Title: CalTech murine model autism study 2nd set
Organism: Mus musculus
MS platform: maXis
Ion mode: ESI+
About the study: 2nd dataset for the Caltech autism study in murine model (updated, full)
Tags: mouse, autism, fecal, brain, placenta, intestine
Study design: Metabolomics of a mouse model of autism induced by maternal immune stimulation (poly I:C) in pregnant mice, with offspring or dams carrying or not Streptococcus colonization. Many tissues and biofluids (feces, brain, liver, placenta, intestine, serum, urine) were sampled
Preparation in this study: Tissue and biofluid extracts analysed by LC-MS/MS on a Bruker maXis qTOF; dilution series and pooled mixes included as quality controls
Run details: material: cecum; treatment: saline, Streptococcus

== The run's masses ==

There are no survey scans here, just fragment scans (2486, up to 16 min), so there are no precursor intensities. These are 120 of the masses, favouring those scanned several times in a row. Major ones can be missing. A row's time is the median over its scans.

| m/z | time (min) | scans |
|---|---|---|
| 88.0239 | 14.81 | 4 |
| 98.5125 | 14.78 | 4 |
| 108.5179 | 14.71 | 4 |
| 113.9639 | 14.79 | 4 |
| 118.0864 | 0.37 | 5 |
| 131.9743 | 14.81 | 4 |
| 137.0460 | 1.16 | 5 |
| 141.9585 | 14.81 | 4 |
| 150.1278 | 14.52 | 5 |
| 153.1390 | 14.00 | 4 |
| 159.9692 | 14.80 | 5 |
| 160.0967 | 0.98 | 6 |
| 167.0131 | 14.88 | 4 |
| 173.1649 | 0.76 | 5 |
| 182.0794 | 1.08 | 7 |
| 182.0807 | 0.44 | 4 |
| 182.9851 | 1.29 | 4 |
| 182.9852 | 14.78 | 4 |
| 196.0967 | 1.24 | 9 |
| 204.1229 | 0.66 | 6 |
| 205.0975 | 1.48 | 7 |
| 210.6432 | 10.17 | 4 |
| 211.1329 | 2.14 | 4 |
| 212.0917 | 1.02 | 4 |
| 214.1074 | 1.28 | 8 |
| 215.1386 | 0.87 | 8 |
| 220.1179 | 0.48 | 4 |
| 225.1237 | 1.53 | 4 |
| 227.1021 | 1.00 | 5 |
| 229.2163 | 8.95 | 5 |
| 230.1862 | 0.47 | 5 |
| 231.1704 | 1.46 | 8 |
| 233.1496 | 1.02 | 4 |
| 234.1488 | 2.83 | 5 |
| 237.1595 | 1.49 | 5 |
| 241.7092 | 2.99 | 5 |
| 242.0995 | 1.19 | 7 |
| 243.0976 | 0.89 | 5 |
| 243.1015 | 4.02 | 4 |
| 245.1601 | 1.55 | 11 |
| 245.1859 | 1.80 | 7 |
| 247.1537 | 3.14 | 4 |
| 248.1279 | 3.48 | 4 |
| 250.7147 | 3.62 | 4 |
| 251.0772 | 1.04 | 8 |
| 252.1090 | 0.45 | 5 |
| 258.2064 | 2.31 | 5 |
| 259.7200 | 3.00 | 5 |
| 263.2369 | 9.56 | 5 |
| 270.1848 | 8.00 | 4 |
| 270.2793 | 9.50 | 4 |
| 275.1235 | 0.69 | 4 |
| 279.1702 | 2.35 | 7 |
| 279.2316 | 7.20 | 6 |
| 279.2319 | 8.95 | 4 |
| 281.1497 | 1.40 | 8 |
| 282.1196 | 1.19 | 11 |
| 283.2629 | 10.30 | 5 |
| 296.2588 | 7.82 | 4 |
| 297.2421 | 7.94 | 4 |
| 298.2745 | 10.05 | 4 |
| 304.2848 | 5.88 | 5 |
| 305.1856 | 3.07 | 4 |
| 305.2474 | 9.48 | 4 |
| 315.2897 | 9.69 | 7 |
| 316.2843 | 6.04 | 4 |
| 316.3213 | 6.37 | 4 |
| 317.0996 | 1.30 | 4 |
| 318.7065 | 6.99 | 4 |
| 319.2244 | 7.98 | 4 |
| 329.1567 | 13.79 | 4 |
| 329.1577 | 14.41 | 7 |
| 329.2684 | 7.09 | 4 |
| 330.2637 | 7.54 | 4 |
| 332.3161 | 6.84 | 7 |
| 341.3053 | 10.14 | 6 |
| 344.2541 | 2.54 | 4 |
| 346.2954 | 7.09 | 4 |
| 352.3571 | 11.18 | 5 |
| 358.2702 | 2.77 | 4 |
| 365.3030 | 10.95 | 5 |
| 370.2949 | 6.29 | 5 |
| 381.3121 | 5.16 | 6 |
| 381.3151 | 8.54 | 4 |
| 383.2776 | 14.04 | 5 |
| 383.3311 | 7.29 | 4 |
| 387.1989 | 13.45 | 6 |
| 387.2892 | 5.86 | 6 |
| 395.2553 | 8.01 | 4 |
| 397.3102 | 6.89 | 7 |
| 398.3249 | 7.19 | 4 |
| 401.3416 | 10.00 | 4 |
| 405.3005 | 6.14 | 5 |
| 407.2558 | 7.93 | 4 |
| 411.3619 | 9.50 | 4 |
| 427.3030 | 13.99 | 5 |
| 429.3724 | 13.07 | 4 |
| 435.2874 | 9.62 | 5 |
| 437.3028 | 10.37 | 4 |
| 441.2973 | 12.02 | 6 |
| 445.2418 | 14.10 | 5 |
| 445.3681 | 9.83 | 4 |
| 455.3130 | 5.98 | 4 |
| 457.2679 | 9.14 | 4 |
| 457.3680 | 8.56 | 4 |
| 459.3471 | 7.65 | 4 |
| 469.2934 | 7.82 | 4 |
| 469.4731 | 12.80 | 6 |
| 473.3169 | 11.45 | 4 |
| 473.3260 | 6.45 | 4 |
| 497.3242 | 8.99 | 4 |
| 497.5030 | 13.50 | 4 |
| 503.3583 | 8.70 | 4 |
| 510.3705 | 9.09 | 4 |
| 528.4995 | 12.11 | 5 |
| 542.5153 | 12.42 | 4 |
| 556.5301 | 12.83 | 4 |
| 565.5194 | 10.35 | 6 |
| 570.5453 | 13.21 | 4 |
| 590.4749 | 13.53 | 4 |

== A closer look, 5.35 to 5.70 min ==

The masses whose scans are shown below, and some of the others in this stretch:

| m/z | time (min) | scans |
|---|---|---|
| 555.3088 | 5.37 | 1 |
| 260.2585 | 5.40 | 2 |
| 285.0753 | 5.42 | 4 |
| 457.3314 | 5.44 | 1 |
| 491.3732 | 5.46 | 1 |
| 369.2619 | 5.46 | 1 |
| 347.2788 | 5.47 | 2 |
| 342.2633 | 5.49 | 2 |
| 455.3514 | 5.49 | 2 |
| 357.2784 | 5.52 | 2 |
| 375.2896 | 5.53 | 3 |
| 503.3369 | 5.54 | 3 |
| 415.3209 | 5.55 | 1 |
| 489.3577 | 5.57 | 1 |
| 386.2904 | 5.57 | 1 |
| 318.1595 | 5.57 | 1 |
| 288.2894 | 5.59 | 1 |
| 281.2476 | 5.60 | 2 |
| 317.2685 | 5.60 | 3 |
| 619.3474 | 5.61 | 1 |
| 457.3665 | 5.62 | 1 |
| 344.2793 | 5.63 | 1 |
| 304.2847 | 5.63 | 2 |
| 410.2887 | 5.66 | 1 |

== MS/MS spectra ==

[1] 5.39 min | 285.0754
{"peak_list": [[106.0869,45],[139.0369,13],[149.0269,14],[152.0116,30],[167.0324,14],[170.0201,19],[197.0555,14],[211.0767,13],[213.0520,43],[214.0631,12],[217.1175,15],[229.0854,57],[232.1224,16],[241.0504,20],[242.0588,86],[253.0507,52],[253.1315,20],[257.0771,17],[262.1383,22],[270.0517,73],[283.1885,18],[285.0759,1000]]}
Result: [M+H]+ of C16H12O5; probably biochanin A, COc1ccc(-c2coc3cc(O)cc(O)c3c2=O)cc1 or a near isomer. Likely class: Isoflavonoids.
Structure candidates for C16H12O5 [M+H]+, most likely first: biochanin A, COc1ccc(-c2coc3cc(O)cc(O)c3c2=O)cc1 0.24 | Prunetin, COc1cc(O)c2c(=O)c(-c3ccc(O)cc3)coc2c1 0.14 | 5,7-dihydroxy-3-(3-methoxyphenyl)chromen-4-one, COc1cccc(-c2coc3cc(O)cc(O)c3c2=O)c1 0.04 | not listed 0.58
Peak formulas, by exact mass: 285.0759: C16H13O5+ precursor | 270.0517: C15H10O5+• | 253.0507: C15H9O4+ | 242.0588: C14H10O4+• | 241.0504: C14H9O4+ | 229.0854: C14H13O3+ | 214.0631: C13H10O3+• | 211.0767: C14H11O2+ | 170.0201: C7H6O5+• | 152.0116: C7H4O4+•

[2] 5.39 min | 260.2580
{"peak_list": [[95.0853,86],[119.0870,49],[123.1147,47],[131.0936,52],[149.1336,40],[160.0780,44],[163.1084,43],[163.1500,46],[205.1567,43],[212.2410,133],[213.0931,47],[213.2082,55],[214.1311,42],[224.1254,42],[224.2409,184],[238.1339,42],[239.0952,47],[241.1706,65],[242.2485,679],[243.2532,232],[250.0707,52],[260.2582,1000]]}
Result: C15H34NO2+; most likely C15H33NO2 as [M+H]+. No structure assigned.
Peak formulas, by exact mass: 260.2582: C15H34NO2+ precursor | 242.2485: C15H32NO+ | 95.0853: C7H11+

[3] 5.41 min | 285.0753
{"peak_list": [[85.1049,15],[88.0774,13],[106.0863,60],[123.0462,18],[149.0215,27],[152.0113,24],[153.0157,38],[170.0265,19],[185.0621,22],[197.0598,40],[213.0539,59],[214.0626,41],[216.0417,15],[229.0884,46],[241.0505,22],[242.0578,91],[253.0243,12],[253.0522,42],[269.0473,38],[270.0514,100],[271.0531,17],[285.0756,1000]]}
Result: Tentatively biochanin A, COc1ccc(-c2coc3cc(O)cc(O)c3c2=O)cc1 (C16H12O5, [M+H]+).

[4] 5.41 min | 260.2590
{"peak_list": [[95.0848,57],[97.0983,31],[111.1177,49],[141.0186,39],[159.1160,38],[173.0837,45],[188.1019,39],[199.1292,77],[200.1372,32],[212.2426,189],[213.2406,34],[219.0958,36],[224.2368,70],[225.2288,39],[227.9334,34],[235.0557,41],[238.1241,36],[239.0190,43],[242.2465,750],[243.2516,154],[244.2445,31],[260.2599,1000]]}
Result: Best ion formula, uncertain: C15H34NO2+. A better scan would help confirm this.
Peak formulas, by exact mass: 260.2599: C15H34NO2+ precursor | 242.2465: C15H32NO+ | 224.2368: C15H30N+ | 111.1177: C8H15+ | 95.0848: C7H11+

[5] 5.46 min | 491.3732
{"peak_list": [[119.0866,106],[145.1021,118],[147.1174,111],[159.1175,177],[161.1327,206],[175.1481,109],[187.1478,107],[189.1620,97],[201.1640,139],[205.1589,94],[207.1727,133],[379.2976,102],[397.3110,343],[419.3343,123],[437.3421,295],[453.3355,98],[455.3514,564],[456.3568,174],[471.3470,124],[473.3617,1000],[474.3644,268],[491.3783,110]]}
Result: Composition C30H51O5+; not identified further.
Peak formulas, by exact mass: 491.3783: C30H51O5+ precursor | 473.3617: C30H49O4+ | 455.3514: C30H47O3+ | 437.3421: C30H45O2+ | 419.3343: C30H43O+ | 397.3110: C27H41O2+ | 379.2976: C27H39O+ | 205.1589: C14H21O+ | 201.1640: C15H21+ | 187.1478: C14H19+ | 175.1481: C13H19+ | 161.1327: C12H17+ | 159.1175: C12H15+ | 147.1174: C11H15+ | 145.1021: C11H13+ | 119.0866: C9H11+

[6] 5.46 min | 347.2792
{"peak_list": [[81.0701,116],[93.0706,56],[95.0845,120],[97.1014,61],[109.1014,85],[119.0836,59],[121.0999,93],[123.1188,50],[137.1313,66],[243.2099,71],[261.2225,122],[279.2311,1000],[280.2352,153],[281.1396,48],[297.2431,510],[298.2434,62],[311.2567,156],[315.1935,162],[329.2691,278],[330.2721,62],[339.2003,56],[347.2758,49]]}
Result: C19H39O5+; most likely C19H38O5 as [M+H]+. No structure assigned. Likely class: Fatty Acyls.
Structure candidates for C19H38O5 [M+H]+, most likely first: 9,18-dihydroxy-10-methoxyoctadecanoic acid, COC(CCCCCCCCO)C(O)CCCCCCCC(=O)O 0.05 | 10,18-dihydroxy-9-methoxyoctadecanoic acid, COC(CCCCCCCC(=O)O)C(O)CCCCCCCCO 0.05 | methyl 9,10,18-trihydroxyoctadecanoate, COC(=O)CCCCCCCC(O)C(O)CCCCCCCCO 0.03 | not listed 0.87
Peak formulas, by exact mass: 347.2758: C19H39O5+ precursor | 329.2691: C19H37O4+ | 311.2567: C19H35O3+ | 297.2431: C18H33O3+ | 279.2311: C18H31O2+ | 261.2225: C18H29O+ | 243.2099: C18H27+ | 109.1014: C8H13+ | 97.1014: C7H13+ | 95.0845: C7H11+ | 93.0706: C7H9+ | 81.0701: C6H9+

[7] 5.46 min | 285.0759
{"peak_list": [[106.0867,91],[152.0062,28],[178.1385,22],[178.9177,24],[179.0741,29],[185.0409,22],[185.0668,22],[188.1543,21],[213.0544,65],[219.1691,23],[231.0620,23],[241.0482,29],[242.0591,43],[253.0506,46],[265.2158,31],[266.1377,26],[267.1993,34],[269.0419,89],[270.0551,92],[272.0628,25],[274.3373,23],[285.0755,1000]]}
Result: C16H13O5+; most likely C16H12O5 as [M+H]+. No structure assigned.

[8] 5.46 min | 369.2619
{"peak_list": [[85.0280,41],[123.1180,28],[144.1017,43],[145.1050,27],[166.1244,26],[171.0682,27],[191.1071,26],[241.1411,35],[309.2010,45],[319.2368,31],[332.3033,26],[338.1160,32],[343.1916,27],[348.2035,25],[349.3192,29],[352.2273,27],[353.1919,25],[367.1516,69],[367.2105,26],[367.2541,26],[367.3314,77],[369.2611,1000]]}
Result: Appears at about the same time as scan 6, and together they fit one molecule, C19H38O5, as [M+H]+ there and [M+Na]+ here. The ion is then C19H38NaO5+.

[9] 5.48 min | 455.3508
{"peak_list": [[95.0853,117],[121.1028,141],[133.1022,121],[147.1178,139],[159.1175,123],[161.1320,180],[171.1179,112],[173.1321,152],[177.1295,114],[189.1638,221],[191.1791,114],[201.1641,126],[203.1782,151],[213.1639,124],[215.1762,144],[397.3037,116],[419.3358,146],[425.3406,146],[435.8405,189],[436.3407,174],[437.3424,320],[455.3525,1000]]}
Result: Composition C30H47O3+; not identified further.
Peak formulas, by exact mass: 455.3525: C30H47O3+ precursor | 437.3424: C30H45O2+ | 425.3406: C29H45O2+ | 213.1639: C16H21+ | 203.1782: C15H23+ | 201.1641: C15H21+ | 191.1791: C14H23+ | 189.1638: C14H21+ | 173.1321: C13H17+ | 171.1179: C13H15+ | 161.1320: C12H17+ | 159.1175: C12H15+ | 147.1178: C11H15+ | 133.1022: C10H13+ | 95.0853: C7H11+

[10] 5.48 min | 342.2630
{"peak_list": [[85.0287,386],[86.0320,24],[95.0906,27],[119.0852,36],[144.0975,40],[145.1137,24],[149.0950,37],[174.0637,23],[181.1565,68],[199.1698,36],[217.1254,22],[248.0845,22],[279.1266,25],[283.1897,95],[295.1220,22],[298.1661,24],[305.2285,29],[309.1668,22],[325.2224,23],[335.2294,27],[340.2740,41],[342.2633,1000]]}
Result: Composition C19H36NO4+; not identified further. Likely class: Fatty Acyls.
Peak formulas, by exact mass: 342.2633: C19H36NO4+ precursor | 283.1897: C16H27O4+ | 199.1698: C12H23O2+ | 119.0852: C9H11+ | 85.0287: C4H5O2+

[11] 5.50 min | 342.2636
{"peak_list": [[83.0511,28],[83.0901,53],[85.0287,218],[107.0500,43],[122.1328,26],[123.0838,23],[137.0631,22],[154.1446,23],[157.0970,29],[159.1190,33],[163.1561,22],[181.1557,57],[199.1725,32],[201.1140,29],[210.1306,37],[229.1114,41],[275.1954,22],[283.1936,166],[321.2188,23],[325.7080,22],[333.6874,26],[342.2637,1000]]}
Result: Lipid: CAR 12:1 (C19H35NO4, [M+H]+).
Peak formulas, by exact mass: 342.2637: C19H36NO4+ precursor | 201.1140: C10H17O4+ | 107.0500: C7H7O+ | 85.0287: C4H5O2+

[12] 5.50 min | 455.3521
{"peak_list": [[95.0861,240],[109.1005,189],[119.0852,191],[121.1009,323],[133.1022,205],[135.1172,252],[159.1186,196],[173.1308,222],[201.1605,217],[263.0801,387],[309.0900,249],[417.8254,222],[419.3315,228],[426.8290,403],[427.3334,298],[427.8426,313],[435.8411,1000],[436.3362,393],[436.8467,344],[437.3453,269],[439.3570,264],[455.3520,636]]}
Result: Composition C30H47O3+; not identified further. Some main peaks are unassigned, so the spectrum may be mixed.

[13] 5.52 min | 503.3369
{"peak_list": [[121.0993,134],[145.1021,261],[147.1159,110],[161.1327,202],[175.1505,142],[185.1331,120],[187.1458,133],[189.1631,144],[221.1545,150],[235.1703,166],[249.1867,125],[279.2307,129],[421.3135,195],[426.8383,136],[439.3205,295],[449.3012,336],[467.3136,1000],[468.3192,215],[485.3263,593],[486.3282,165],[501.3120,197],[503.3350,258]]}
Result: C30H47O6+; most likely C30H46O6 as [M+H]+. No structure assigned. Likely class: Prenol lipids.
Peak formulas, by exact mass: 503.3350: C30H47O6+ precursor | 485.3263: C30H45O5+ | 467.3136: C30H43O4+ | 439.3205: C29H43O3+ | 421.3135: C29H41O2+ | 279.2307: C18H31O2+ | 249.1867: C16H25O2+ | 235.1703: C15H23O2+ | 221.1545: C14H21O2+ | 189.1631: C14H21+ | 185.1331: C14H17+ | 161.1327: C12H17+ | 147.1159: C11H15+ | 145.1021: C11H13+

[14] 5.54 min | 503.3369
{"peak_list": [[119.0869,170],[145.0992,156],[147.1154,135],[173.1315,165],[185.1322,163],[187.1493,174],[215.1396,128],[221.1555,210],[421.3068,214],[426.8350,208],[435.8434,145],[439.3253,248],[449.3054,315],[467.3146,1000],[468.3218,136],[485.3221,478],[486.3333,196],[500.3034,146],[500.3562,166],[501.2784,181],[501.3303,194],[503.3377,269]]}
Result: Composition C30H47O6+; not identified further.

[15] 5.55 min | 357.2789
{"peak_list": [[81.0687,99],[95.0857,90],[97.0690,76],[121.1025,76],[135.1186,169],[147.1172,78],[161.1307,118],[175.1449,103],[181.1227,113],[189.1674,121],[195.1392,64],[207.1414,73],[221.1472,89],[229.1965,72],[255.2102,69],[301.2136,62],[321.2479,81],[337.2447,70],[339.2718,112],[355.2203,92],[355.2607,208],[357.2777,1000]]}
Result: Composition C24H37O2+; not identified further. May be an in-source fragment.

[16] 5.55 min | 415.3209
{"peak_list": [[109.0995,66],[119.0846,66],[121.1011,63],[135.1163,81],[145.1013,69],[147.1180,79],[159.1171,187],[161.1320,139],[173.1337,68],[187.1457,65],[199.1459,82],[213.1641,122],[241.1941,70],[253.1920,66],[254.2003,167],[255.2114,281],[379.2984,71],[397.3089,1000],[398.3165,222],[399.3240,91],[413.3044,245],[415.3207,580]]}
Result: Composition C27H43O3+; not identified further. Likely class: Steroids and steroid derivatives.
Peak formulas, by exact mass: 415.3207: C27H43O3+ precursor | 398.3165: C27H42O2+• | 397.3089: C27H41O2+ | 379.2984: C27H39O+ | 255.2114: C19H27+ | 241.1941: C18H25+ | 213.1641: C16H21+ | 173.1337: C13H17+ | 161.1320: C12H17+ | 159.1171: C12H15+ | 147.1180: C11H15+ | 145.1013: C11H13+ | 135.1163: C10H15+ | 121.1011: C9H13+ | 119.0846: C9H11+

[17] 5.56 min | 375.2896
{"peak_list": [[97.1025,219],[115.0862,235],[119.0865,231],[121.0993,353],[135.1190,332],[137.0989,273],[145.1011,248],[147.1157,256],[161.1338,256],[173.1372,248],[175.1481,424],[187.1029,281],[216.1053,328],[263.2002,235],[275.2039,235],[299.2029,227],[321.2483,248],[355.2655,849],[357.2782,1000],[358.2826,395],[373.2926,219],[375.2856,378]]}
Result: Composition C24H39O3+; not identified further. Some main peaks are unassigned, so the spectrum may be mixed.

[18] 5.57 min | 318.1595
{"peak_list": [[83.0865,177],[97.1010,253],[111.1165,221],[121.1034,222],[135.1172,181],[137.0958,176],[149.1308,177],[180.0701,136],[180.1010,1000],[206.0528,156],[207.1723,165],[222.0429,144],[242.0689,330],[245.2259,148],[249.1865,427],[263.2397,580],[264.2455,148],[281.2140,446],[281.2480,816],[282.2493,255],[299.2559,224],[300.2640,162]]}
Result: Low-mass fragments fit 135.1172 C10H15+, 111.1165 C8H15+, 97.1010 C7H13+, 83.0865 C6H11+. No formula scored well. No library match.

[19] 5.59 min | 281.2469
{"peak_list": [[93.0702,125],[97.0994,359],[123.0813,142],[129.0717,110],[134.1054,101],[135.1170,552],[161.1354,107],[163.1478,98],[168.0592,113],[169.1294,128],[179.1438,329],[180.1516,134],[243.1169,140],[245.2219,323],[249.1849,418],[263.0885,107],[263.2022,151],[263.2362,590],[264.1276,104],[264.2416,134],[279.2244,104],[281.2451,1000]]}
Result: Neutral losses: H2O to 263.2362. Low-mass fragments fit 135.1170 C10H15+, 123.0813 C8H11O+, 93.0702 C7H9+. No formula scored well. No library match.

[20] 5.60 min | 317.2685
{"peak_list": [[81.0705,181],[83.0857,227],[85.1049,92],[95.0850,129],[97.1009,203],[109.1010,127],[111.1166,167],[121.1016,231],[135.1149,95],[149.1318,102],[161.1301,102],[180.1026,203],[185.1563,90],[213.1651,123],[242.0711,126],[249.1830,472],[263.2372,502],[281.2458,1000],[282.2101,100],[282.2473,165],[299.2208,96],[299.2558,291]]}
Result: C18H37O4+; most likely C18H36O4 as [M+H]+. No structure assigned. Likely class: Fatty Acyls.
Structure candidates for C18H36O4 [M+H]+, most likely first: 9,10-Dihydroxystearic acid, CCCCCCCCC(O)C(O)CCCCCCCC(=O)O 0.25 | 12,13-dihydroxy stearic acid, CCCCCC(O)C(O)CCCCCCCCCCC(=O)O 0.03 | not listed 0.72
Peak formulas, by exact mass: 281.2458: C18H33O2+ | 263.2372: C18H31O+ | 149.1318: C11H17+ | 121.1016: C9H13+ | 111.1166: C8H15+ | 109.1010: C8H13+ | 97.1009: C7H13+ | 95.0850: C7H11+ | 83.0857: C6H11+ | 81.0705: C6H9+

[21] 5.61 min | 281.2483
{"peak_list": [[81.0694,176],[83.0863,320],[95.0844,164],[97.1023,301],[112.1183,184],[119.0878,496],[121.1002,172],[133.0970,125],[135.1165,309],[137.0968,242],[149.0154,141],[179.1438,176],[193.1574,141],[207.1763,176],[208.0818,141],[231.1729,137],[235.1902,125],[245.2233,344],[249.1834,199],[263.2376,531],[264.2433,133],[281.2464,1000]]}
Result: Composition C18H33O2+; not identified further.

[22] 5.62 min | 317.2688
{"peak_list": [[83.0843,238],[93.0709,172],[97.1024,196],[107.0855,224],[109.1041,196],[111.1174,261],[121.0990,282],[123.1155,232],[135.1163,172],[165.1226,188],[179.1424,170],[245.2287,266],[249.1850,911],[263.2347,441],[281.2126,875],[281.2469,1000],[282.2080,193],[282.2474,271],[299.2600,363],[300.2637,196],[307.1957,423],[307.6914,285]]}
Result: Composition C18H37O4+; not identified further. Some main peaks are unassigned, so the spectrum may be mixed.

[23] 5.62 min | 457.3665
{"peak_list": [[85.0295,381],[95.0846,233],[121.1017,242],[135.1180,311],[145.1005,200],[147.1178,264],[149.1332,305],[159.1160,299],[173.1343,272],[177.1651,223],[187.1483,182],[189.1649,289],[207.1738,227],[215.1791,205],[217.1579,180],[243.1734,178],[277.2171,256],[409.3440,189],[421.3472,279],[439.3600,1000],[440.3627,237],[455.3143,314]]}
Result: Composition C30H49O3+; not identified further.
Peak formulas, by exact mass: 439.3600: C30H47O2+ | 421.3472: C30H45O+ | 409.3440: C29H45O+ | 277.2171: C18H29O2+ | 243.1734: C17H23O+ | 217.1579: C15H21O+ | 215.1791: C16H23+ | 207.1738: C14H23O+ | 189.1649: C14H21+ | 187.1483: C14H19+ | 177.1651: C13H21+ | 159.1160: C12H15+ | 149.1332: C11H17+ | 147.1178: C11H15+ | 145.1005: C11H13+ | 135.1180: C10H15+ | 121.1017: C9H13+ | 95.0846: C7H11+ | 85.0295: C4H5O2+

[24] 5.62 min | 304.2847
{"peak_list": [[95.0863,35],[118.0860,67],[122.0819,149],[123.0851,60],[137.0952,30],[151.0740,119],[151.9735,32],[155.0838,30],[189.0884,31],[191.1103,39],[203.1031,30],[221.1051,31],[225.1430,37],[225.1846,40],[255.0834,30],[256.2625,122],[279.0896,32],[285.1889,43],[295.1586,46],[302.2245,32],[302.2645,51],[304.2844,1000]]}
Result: Best ion formula, uncertain: C17H38NO3+.

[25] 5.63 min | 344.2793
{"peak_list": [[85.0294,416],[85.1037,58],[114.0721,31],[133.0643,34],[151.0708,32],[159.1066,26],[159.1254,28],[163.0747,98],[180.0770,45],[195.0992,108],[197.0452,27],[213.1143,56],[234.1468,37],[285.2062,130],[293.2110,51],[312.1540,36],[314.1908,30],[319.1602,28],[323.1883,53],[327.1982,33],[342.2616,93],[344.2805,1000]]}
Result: Composition C19H38NO4+; not identified further. Likely class: Fatty Acyls.
Peak formulas, by exact mass: 344.2805: C19H38NO4+ precursor | 285.2062: C16H29O4+ | 163.0747: C10H11O2+ | 133.0643: C9H9O+ | 85.0294: C4H5O2+

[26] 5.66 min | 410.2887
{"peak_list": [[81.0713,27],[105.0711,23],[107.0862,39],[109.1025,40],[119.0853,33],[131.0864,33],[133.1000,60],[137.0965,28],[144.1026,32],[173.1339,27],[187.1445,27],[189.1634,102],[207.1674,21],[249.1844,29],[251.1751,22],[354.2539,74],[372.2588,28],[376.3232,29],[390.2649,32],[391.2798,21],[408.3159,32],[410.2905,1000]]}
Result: Best ion formula, uncertain: C23H40NO5+. A better scan would help confirm this.
Peak formulas, by exact mass: 410.2905: C23H40NO5+ precursor | 249.1844: C16H25O2+ | 189.1634: C14H21+ | 173.1339: C13H17+ | 144.1026: C7H14NO2+ | 137.0965: C9H13O+ | 131.0864: C10H11+ | 119.0853: C9H11+ | 109.1025: C8H13+ | 107.0862: C8H11+ | 105.0711: C8H9+ | 81.0713: C6H9+

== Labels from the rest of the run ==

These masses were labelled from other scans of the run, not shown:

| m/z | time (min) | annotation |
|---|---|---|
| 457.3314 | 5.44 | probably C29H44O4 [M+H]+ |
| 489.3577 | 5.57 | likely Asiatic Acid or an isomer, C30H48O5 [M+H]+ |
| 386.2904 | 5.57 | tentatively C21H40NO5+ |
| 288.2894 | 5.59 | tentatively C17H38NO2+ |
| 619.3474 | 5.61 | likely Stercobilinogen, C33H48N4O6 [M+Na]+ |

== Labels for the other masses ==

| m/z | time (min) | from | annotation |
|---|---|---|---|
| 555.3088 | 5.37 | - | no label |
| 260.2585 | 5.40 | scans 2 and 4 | probably C15H33NO2 [M+H]+ |
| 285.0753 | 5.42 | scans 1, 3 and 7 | likely biochanin A or an isomer, C16H12O5 [M+H]+ |
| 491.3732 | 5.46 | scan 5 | C30H51O5+ |
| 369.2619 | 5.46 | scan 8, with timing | probably [M+Na]+ of the molecule that gives 347.2788 (C19H38O5) |
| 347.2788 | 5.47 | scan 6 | probably C19H38O5 [M+H]+ |
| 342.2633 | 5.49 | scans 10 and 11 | CAR 12:1, C19H35NO4 [M+H]+ |
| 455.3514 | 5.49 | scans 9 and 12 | C30H47O3+ |
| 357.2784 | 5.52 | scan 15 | probably C24H37O2+ |
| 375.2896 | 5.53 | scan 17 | probably C24H39O3+ (the spectrum may be mixed) |
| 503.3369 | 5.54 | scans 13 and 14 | probably C30H46O6 [M+H]+ |
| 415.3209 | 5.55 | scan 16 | C27H43O3+ |
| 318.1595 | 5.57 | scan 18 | no label |
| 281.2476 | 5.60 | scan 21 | probably C18H33O2+ |
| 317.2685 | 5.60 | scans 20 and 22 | probably C18H36O4 [M+H]+ |
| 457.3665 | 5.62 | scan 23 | C30H49O3+ |
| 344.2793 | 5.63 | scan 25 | C19H38NO4+ |
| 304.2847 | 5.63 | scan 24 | tentatively C17H38NO3+ |
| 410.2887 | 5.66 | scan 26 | tentatively C23H40NO5+ |

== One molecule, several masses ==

- At 5.47 min, 2 masses probably come from one molecule, C19H38O5: 347.2788 [M+H]+ and 369.2619 [M+Na]+.